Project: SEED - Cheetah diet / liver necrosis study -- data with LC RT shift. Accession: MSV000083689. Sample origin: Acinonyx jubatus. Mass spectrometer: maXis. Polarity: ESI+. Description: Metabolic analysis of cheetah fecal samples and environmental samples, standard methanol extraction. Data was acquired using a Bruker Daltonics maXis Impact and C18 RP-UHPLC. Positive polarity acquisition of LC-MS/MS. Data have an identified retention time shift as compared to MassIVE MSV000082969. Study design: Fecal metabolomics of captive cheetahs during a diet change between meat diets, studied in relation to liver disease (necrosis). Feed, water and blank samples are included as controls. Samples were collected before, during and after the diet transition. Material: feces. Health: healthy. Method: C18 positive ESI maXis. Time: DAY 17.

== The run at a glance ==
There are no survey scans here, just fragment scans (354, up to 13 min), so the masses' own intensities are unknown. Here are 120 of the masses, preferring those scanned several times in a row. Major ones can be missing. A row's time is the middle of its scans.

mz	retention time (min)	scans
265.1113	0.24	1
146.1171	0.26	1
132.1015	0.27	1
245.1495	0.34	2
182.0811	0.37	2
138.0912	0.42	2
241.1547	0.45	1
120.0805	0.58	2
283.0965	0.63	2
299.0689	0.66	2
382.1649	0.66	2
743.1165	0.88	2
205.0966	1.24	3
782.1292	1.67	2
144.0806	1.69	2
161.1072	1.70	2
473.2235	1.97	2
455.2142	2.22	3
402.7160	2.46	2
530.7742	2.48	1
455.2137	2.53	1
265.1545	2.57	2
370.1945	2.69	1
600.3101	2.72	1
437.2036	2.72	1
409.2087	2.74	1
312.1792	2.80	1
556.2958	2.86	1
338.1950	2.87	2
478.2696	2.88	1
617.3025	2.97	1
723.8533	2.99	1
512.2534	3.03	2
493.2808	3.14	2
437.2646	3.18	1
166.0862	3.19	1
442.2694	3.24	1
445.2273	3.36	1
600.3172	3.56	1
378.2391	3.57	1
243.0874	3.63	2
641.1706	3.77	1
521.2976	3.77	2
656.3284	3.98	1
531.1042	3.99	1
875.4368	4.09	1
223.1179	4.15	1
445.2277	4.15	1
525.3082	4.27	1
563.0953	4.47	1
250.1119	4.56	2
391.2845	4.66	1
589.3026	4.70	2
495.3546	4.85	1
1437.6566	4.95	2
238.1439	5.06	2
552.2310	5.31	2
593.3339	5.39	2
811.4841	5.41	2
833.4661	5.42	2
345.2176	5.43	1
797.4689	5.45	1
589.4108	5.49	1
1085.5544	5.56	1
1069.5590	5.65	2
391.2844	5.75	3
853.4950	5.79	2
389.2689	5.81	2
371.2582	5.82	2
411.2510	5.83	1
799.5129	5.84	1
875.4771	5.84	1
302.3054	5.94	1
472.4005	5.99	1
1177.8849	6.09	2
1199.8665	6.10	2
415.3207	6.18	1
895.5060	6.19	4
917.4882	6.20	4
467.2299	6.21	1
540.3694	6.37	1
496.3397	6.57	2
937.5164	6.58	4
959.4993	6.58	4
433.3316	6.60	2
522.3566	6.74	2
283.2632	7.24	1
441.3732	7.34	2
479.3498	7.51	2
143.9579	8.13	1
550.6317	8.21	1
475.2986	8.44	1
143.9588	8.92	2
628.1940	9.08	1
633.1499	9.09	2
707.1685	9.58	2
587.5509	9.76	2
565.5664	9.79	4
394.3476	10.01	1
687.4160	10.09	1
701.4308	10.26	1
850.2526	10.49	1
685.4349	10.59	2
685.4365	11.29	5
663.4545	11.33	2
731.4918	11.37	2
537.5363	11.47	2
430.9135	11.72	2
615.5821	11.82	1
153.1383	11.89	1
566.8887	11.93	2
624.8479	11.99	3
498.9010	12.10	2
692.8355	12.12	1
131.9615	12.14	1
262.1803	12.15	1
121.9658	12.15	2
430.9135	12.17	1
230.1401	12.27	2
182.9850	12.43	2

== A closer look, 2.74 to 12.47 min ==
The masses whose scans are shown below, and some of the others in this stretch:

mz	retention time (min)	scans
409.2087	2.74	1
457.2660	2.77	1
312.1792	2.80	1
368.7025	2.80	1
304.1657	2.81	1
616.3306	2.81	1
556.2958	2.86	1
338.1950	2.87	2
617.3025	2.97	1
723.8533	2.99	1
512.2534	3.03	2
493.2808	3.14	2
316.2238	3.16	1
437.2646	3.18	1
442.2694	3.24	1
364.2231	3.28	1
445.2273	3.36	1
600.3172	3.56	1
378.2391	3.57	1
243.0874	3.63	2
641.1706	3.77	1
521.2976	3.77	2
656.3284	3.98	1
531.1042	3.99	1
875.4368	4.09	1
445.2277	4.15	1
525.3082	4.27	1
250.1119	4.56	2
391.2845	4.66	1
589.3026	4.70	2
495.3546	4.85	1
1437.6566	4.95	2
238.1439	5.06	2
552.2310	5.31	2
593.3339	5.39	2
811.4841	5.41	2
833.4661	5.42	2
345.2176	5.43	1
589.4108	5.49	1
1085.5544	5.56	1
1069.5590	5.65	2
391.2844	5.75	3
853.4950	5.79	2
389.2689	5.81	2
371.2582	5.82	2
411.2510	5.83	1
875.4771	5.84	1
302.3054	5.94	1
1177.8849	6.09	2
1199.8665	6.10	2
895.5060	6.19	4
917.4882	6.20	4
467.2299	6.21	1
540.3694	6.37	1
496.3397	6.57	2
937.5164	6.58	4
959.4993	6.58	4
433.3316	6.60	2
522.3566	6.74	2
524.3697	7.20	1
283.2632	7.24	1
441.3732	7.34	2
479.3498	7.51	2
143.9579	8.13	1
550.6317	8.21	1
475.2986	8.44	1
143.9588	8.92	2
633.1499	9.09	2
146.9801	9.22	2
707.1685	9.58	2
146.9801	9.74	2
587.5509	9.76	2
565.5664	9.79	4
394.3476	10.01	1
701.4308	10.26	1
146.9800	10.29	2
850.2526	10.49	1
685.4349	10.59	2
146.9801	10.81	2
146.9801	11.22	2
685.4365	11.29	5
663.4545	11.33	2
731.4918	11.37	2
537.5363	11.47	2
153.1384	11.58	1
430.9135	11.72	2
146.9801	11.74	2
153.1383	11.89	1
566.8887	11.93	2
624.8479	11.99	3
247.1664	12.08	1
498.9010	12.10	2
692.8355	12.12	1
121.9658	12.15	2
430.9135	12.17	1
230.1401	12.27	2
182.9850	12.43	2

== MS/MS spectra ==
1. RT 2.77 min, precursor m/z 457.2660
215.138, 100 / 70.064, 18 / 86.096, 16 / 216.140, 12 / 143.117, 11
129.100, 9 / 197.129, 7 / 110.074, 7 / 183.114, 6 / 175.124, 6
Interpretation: Ion formula probably C21H37N4O7+. This scan alone may not settle the call.

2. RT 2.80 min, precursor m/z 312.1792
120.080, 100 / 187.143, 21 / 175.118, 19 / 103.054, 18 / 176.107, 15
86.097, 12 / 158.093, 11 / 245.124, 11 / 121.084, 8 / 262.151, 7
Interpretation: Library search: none. Formula: undetermined. Small ions: 120.080 C8H10N+, 103.054 C8H7+.

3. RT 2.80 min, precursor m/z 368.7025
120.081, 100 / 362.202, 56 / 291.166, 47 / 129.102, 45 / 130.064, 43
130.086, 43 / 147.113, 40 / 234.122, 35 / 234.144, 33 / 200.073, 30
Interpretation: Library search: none. Formula: undetermined. Small ions: 147.113 C6H15N2O2+, 130.086 C6H12NO2+, 130.064 C9H8N+, 129.102 C6H13N2O+, 120.081 C8H10N+.

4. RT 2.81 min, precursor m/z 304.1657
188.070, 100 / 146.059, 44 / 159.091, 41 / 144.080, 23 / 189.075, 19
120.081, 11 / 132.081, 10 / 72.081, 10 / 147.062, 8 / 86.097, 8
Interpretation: [M+H]+ of C16H21N3O3; a weak lead is Val-trp, CC(C)C(N)C(=O)NC(Cc1c[nH]c2ccccc12)C(=O)O or something close to it. Likely class: Carboxylic acids and derivatives.

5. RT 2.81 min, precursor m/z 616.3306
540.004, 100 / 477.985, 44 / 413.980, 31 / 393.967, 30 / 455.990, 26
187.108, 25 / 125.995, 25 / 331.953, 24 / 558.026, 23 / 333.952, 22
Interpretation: Ion formula probably C26H46N7O10+. This scan alone may not settle the call. Much of the strong signal is not assigned to this ion.

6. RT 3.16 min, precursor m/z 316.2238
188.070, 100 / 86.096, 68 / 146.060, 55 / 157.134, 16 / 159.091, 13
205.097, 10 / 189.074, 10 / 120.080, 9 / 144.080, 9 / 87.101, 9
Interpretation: Likely formula C15H29N3O4 ([M+H]+, ion C15H30N3O4+).
Ranked candidates for C15H29N3O4 [M+H]+:
- Leu-Ala-Leu, CC(C)CC(N)C(=O)NC(C)C(=O)NC(CC(C)C)C(=O)O 0.13
- Leu-Ala-Ile, CCC(C)C(NC(=O)C(C)NC(=O)C(N)CC(C)C)C(=O)O 0.04
- Ile-Ala-Leu, CCC(C)C(N)C(=O)NC(C)C(=O)NC(CC(C)C)C(=O)O 0.04
- Ile-Ala-Ile, CCC(C)C(N)C(=O)NC(C)C(=O)NC(C(=O)O)C(C)CC 0.03
- other 0.76

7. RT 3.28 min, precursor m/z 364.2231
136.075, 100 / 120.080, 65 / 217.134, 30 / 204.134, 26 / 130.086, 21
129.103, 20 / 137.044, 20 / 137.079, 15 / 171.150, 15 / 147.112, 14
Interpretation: Likely formula C19H29N3O4 ([M+H]+, ion C19H30N3O4+).

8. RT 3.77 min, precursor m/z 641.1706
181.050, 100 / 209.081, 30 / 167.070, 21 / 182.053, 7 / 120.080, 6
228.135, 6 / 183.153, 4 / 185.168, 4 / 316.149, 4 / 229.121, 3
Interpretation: Composition C28H33O17+; not identified further. Another ion of the same compound would help confirm this.

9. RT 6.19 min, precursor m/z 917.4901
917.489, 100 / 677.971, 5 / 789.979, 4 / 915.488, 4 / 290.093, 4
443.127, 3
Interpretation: Ion formula probably C47H74NaO16+. This scan alone may not settle the call.

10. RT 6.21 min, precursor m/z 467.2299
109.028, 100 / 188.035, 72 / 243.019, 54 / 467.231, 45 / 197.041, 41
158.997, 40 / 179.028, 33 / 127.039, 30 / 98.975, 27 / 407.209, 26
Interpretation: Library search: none. Formula: undetermined. Precursor loses C2H4O2 to 407.209. Small ions: 127.039 C6H7O3+, 109.028 C6H5O2+.

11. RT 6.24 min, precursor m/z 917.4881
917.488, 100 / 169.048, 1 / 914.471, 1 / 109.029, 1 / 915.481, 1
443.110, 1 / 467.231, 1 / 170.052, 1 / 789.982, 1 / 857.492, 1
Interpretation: Ion formula probably C47H74NaO16+. This scan alone may not settle the call.

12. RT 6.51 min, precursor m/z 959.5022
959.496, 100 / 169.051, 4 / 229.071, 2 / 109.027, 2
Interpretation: Composition C49H76NaO17+; not identified further. Another ion of the same compound would help confirm this.

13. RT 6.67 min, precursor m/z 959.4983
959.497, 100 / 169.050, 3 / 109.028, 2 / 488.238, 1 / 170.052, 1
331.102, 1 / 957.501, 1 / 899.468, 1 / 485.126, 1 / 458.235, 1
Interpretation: Likely formula C49H76O17 ([M+Na]+, ion C49H76NaO17+). Another ion of the same compound would help confirm this.

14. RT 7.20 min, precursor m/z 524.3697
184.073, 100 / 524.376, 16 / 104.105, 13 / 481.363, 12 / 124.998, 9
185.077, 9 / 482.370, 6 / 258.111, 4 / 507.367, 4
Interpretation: Composition C26H55NO7P+; not identified further. Likely class: Glycerophospholipids.

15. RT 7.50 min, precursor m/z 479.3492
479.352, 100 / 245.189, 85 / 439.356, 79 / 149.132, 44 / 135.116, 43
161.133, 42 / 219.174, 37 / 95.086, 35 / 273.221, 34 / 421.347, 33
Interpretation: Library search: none. Formula: undetermined. Small ions: 149.132 C11H17+, 95.086 C7H11+.

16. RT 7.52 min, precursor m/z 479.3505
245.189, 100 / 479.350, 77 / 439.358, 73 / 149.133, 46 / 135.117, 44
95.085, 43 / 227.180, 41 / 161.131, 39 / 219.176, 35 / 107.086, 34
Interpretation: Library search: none. Formula: undetermined. Small ions: 149.133 C11H17+, 135.117 C10H15+, 107.086 C8H11+, 95.085 C7H11+.

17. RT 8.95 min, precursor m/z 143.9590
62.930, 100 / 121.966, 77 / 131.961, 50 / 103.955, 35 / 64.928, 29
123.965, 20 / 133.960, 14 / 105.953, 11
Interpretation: Likely inorganic or metal-containing ion.

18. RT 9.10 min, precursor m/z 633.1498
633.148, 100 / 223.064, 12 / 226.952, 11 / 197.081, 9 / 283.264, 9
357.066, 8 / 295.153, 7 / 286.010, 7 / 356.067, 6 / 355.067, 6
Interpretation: Likely siloxane background ion. This scan alone may not settle the call.

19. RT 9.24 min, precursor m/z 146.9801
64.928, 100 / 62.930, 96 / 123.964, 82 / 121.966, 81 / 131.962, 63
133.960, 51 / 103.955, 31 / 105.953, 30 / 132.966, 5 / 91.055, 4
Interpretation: Likely inorganic or metal-containing ion.

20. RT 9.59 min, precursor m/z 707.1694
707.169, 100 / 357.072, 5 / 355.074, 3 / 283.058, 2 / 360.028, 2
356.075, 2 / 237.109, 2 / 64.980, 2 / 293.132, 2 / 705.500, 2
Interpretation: Likely siloxane background ion. This scan alone may not settle the call.

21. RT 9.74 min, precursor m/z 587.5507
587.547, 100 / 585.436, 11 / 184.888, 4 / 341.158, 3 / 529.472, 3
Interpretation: Composition C36H72N2NaO2+; not identified further. Another ion of the same compound would help confirm this.

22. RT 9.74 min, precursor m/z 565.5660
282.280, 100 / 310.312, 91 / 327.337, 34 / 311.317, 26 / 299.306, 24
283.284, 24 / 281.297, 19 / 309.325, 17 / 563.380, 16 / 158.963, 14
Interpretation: Ion formula probably C36H73N2O2+. The call may need more than this one scan.

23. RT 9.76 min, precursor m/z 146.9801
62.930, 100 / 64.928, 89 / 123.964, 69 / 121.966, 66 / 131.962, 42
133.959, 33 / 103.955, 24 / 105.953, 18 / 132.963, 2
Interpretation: Likely inorganic or metal-containing ion.

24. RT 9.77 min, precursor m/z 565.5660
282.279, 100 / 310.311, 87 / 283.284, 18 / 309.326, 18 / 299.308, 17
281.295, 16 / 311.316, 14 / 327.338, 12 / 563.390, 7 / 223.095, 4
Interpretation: Likely N-[2-(hexadecanoylamino)ethyl]octadecanamide, CCCCCCCCCCCCCCCCCC(=O)NCCNC(=O)CCCCCCCCCCCCCCC or a close isomer (C36H72N2O2, [M+H]+). Likely class: Fatty Acyls.

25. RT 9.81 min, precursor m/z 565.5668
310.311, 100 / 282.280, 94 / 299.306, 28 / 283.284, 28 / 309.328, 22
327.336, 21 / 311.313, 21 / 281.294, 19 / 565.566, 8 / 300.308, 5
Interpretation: Ion formula probably C36H73N2O2+. The call may need more than this one scan.

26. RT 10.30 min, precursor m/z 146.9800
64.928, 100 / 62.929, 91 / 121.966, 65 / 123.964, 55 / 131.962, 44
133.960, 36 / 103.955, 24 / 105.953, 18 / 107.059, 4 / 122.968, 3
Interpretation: Likely inorganic or metal-containing ion.

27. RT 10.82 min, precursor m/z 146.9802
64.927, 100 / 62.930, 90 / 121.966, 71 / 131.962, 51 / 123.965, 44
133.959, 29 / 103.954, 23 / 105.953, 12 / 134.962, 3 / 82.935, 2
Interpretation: Likely inorganic or metal-containing ion.

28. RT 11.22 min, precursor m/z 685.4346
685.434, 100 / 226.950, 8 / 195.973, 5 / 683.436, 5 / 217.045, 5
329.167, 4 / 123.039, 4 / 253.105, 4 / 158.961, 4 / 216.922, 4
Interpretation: Ion formula probably C42H63NaO4P+. Another ion of the same compound would help confirm this.

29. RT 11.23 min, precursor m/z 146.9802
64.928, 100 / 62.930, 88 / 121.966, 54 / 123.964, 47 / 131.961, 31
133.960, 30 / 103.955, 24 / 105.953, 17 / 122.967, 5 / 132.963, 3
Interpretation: Likely inorganic or metal-containing ion.

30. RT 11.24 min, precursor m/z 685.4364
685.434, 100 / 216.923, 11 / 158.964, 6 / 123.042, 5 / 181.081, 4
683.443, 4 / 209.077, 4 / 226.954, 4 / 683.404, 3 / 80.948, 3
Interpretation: Composition C42H63NaO4P+; not identified further. Another ion of the same compound would help confirm this.

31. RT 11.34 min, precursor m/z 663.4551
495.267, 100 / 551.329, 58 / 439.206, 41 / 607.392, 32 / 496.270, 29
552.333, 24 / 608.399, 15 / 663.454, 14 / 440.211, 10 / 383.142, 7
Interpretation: Tris(2,4-di-tert-butylphenyl)phosphate, C42H63O4P, [M+H]+, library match (level 2). SMILES CC(C)(C)c1ccc(OP(=O)(Oc2ccc(C(C)(C)C)cc2C(C)(C)C)Oc2ccc(C(C)(C)C)cc2C(C)(C)C)c(C(C)(C)C)c1. (Organic phosphoric acids and derivatives)

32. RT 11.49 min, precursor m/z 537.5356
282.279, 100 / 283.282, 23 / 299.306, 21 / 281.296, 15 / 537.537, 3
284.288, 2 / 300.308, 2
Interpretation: Assigned ions: 299.306 C18H39N2O+, 282.279 C18H36NO+, 281.296 C18H37N2+. [M+H]+ of C34H68N2O2; a weak lead is N-[2-(hexadecanoylamino)ethyl]hexadecanamide, CCCCCCCCCCCCCCCC(=O)NCCNC(=O)CCCCCCCCCCCCCCC or something close to it. Likely class: Fatty Acyls.

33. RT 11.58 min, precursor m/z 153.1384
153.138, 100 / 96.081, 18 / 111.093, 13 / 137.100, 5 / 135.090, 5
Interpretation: Composition C9H17N2+; not identified further.

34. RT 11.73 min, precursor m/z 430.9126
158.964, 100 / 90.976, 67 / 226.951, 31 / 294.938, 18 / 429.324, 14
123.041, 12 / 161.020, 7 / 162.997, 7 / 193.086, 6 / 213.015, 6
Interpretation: Likely salt cluster ion.

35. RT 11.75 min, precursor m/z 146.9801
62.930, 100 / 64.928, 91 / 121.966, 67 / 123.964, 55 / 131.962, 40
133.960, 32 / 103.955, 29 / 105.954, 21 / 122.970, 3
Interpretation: Likely inorganic or metal-containing ion.

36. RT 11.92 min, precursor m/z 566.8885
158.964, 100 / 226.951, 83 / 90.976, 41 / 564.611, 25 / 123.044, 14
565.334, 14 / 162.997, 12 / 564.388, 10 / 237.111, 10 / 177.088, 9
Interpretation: Likely salt cluster ion.

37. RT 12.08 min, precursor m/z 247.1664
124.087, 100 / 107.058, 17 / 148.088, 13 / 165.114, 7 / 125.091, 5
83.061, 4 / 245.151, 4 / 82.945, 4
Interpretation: Composition C12H19N6+; not identified further. Another ion of the same compound would help confirm this.

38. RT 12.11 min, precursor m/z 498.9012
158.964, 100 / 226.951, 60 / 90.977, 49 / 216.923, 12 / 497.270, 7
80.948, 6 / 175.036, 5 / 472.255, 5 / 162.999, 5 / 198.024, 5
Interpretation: Likely salt cluster ion.

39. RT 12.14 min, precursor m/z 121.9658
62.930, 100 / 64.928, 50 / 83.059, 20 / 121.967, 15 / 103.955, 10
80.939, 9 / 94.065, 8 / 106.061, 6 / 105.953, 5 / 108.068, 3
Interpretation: Likely inorganic or metal-containing ion.

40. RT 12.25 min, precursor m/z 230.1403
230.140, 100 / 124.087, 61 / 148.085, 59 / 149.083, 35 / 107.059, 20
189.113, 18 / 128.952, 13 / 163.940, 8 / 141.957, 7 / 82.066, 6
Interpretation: Ion formula probably C12H16N5+. This scan alone may not settle the call.

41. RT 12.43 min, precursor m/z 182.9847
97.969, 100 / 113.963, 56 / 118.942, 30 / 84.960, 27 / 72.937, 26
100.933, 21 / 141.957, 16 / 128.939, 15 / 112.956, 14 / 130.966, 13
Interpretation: Likely inorganic or metal-containing ion.

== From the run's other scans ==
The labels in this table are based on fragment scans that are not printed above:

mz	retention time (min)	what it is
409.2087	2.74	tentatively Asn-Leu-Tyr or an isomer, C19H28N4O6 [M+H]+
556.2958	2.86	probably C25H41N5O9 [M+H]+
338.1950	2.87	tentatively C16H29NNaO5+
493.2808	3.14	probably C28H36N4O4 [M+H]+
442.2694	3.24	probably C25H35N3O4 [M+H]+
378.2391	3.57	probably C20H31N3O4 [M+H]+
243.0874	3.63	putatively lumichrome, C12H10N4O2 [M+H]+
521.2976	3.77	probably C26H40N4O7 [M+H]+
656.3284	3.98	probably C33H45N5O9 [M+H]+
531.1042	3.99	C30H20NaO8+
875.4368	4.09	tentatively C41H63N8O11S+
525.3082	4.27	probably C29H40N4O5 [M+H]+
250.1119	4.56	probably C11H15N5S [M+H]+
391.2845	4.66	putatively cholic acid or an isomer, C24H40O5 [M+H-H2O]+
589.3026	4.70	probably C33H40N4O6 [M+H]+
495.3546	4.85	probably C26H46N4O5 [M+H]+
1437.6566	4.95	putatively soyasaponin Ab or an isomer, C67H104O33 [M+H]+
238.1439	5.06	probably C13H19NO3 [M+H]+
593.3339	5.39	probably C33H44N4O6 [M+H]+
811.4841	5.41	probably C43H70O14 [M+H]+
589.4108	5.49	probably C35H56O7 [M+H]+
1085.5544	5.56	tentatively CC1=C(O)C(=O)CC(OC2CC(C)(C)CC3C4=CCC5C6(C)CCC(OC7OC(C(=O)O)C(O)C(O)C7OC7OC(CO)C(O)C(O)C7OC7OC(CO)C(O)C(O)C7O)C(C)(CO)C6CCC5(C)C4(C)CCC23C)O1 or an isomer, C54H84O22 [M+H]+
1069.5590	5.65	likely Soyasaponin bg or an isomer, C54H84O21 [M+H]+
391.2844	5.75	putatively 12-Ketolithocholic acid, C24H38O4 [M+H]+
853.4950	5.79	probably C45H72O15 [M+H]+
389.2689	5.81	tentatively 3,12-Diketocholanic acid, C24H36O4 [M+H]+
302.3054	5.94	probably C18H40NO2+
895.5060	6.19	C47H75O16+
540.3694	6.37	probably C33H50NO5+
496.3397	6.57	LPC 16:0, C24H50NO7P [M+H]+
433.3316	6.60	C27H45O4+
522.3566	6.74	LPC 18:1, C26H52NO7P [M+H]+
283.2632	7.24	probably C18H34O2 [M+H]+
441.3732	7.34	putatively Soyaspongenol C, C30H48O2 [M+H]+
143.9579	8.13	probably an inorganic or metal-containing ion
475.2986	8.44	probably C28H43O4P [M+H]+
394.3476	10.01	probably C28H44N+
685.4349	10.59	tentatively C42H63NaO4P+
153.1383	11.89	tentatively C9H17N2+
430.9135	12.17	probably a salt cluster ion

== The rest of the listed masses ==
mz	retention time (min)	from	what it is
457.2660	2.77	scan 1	tentatively C21H37N4O7+
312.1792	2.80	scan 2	unassigned
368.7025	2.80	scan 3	unassigned
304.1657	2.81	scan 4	tentatively Val-trp or an isomer, C16H21N3O3 [M+H]+
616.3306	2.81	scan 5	tentatively C26H46N7O10+ (the spectrum may be mixed)
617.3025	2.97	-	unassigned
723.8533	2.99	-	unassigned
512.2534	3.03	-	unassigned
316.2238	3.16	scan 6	probably C15H29N3O4 [M+H]+
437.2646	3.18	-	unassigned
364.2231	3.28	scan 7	probably C19H29N3O4 [M+H]+
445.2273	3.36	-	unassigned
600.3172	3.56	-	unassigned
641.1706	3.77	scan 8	probably C28H33O17+
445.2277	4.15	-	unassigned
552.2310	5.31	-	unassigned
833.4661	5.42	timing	probably [M+Na]+ of the molecule that gives 811.4841 (C43H70O14)
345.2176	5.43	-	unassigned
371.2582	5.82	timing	probably [M+H-H2O]+ of the molecule that gives 389.2689 (tentatively 3,12-Diketocholanic acid)
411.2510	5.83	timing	probably [M+Na]+ of the molecule that gives 389.2689 (tentatively 3,12-Diketocholanic acid)
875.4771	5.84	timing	probably [M+Na]+ of the molecule that gives 853.4950 (C45H72O15)
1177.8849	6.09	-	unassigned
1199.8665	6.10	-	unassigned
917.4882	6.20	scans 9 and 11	tentatively C47H74NaO16+
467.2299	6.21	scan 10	unassigned
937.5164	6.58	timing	probably [M+H]+ of the molecule that gives 959.4993 (C49H76O17)
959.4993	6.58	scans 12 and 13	probably C49H76O17 [M+Na]+
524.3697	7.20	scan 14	C26H55NO7P+
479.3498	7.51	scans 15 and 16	unassigned
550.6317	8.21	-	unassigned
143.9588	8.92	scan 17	probably an inorganic or metal-containing ion
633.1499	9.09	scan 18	probably a siloxane background ion
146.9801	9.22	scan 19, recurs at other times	probably an inorganic or metal-containing ion (perhaps background, or a peak's tail)
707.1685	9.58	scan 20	probably a siloxane background ion
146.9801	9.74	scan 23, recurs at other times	probably an inorganic or metal-containing ion (perhaps background, or a peak's tail)
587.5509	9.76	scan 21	probably C36H72N2NaO2+
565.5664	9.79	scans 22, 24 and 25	likely N-[2-(hexadecanoylamino)ethyl]octadecanamide or an isomer, C36H72N2O2 [M+H]+, usually a lab contaminant
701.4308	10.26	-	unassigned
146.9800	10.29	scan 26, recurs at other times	probably an inorganic or metal-containing ion (perhaps background, or a peak's tail)
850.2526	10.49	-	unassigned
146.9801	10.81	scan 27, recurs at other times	probably an inorganic or metal-containing ion (perhaps background, or a peak's tail)
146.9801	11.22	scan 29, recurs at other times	probably an inorganic or metal-containing ion (perhaps background, or a peak's tail)
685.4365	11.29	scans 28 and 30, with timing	probably [M+Na]+ of the molecule that gives 663.4545 (putatively Tris(2,4-di-tert-butylphenyl)phosphate), usually a lab contaminant
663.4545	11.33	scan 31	putatively Tris(2,4-di-tert-butylphenyl)phosphate, C42H63O4P [M+H]+, usually a lab contaminant
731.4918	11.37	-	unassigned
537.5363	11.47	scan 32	tentatively N-[2-(hexadecanoylamino)ethyl]hexadecanamide or an isomer, C34H68N2O2 [M+H]+, usually a lab contaminant
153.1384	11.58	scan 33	probably C9H17N2+
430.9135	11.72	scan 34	probably a salt cluster ion
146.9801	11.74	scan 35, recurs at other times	probably an inorganic or metal-containing ion (perhaps background, or a peak's tail)
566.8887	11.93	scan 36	probably a salt cluster ion
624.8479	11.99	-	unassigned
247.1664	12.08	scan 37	probably C12H19N6+
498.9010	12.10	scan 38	probably a salt cluster ion
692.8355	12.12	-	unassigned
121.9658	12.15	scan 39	probably an inorganic or metal-containing ion
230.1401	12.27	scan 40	tentatively C12H16N5+
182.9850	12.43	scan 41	probably an inorganic or metal-containing ion

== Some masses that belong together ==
- At 5.41 min, 2 masses probably come from one molecule, C43H70O14: 811.4841 [M+H]+ and 833.4661 [M+Na]+.
- At 5.79 min, 2 masses probably come from one molecule, C45H72O15: 853.4950 [M+H]+ and 875.4771 [M+Na]+.
- At 5.81 min, 3 masses probably come from one molecule, tentatively 3,12-Diketocholanic acid (C24H36O4): 389.2689 [M+H]+, 411.2510 [M+Na]+ and 371.2582 [M+H-H2O]+.
- At 6.58 min, 2 masses probably come from one molecule, C49H76O17: 959.4993 [M+Na]+ and 937.5164 [M+H]+.
- At 11.33 min, 2 masses probably come from one molecule, putatively Tris(2,4-di-tert-butylphenyl)phosphate (C42H63O4P), usually a lab contaminant: 663.4545 [M+H]+ and 685.4365 [M+Na]+.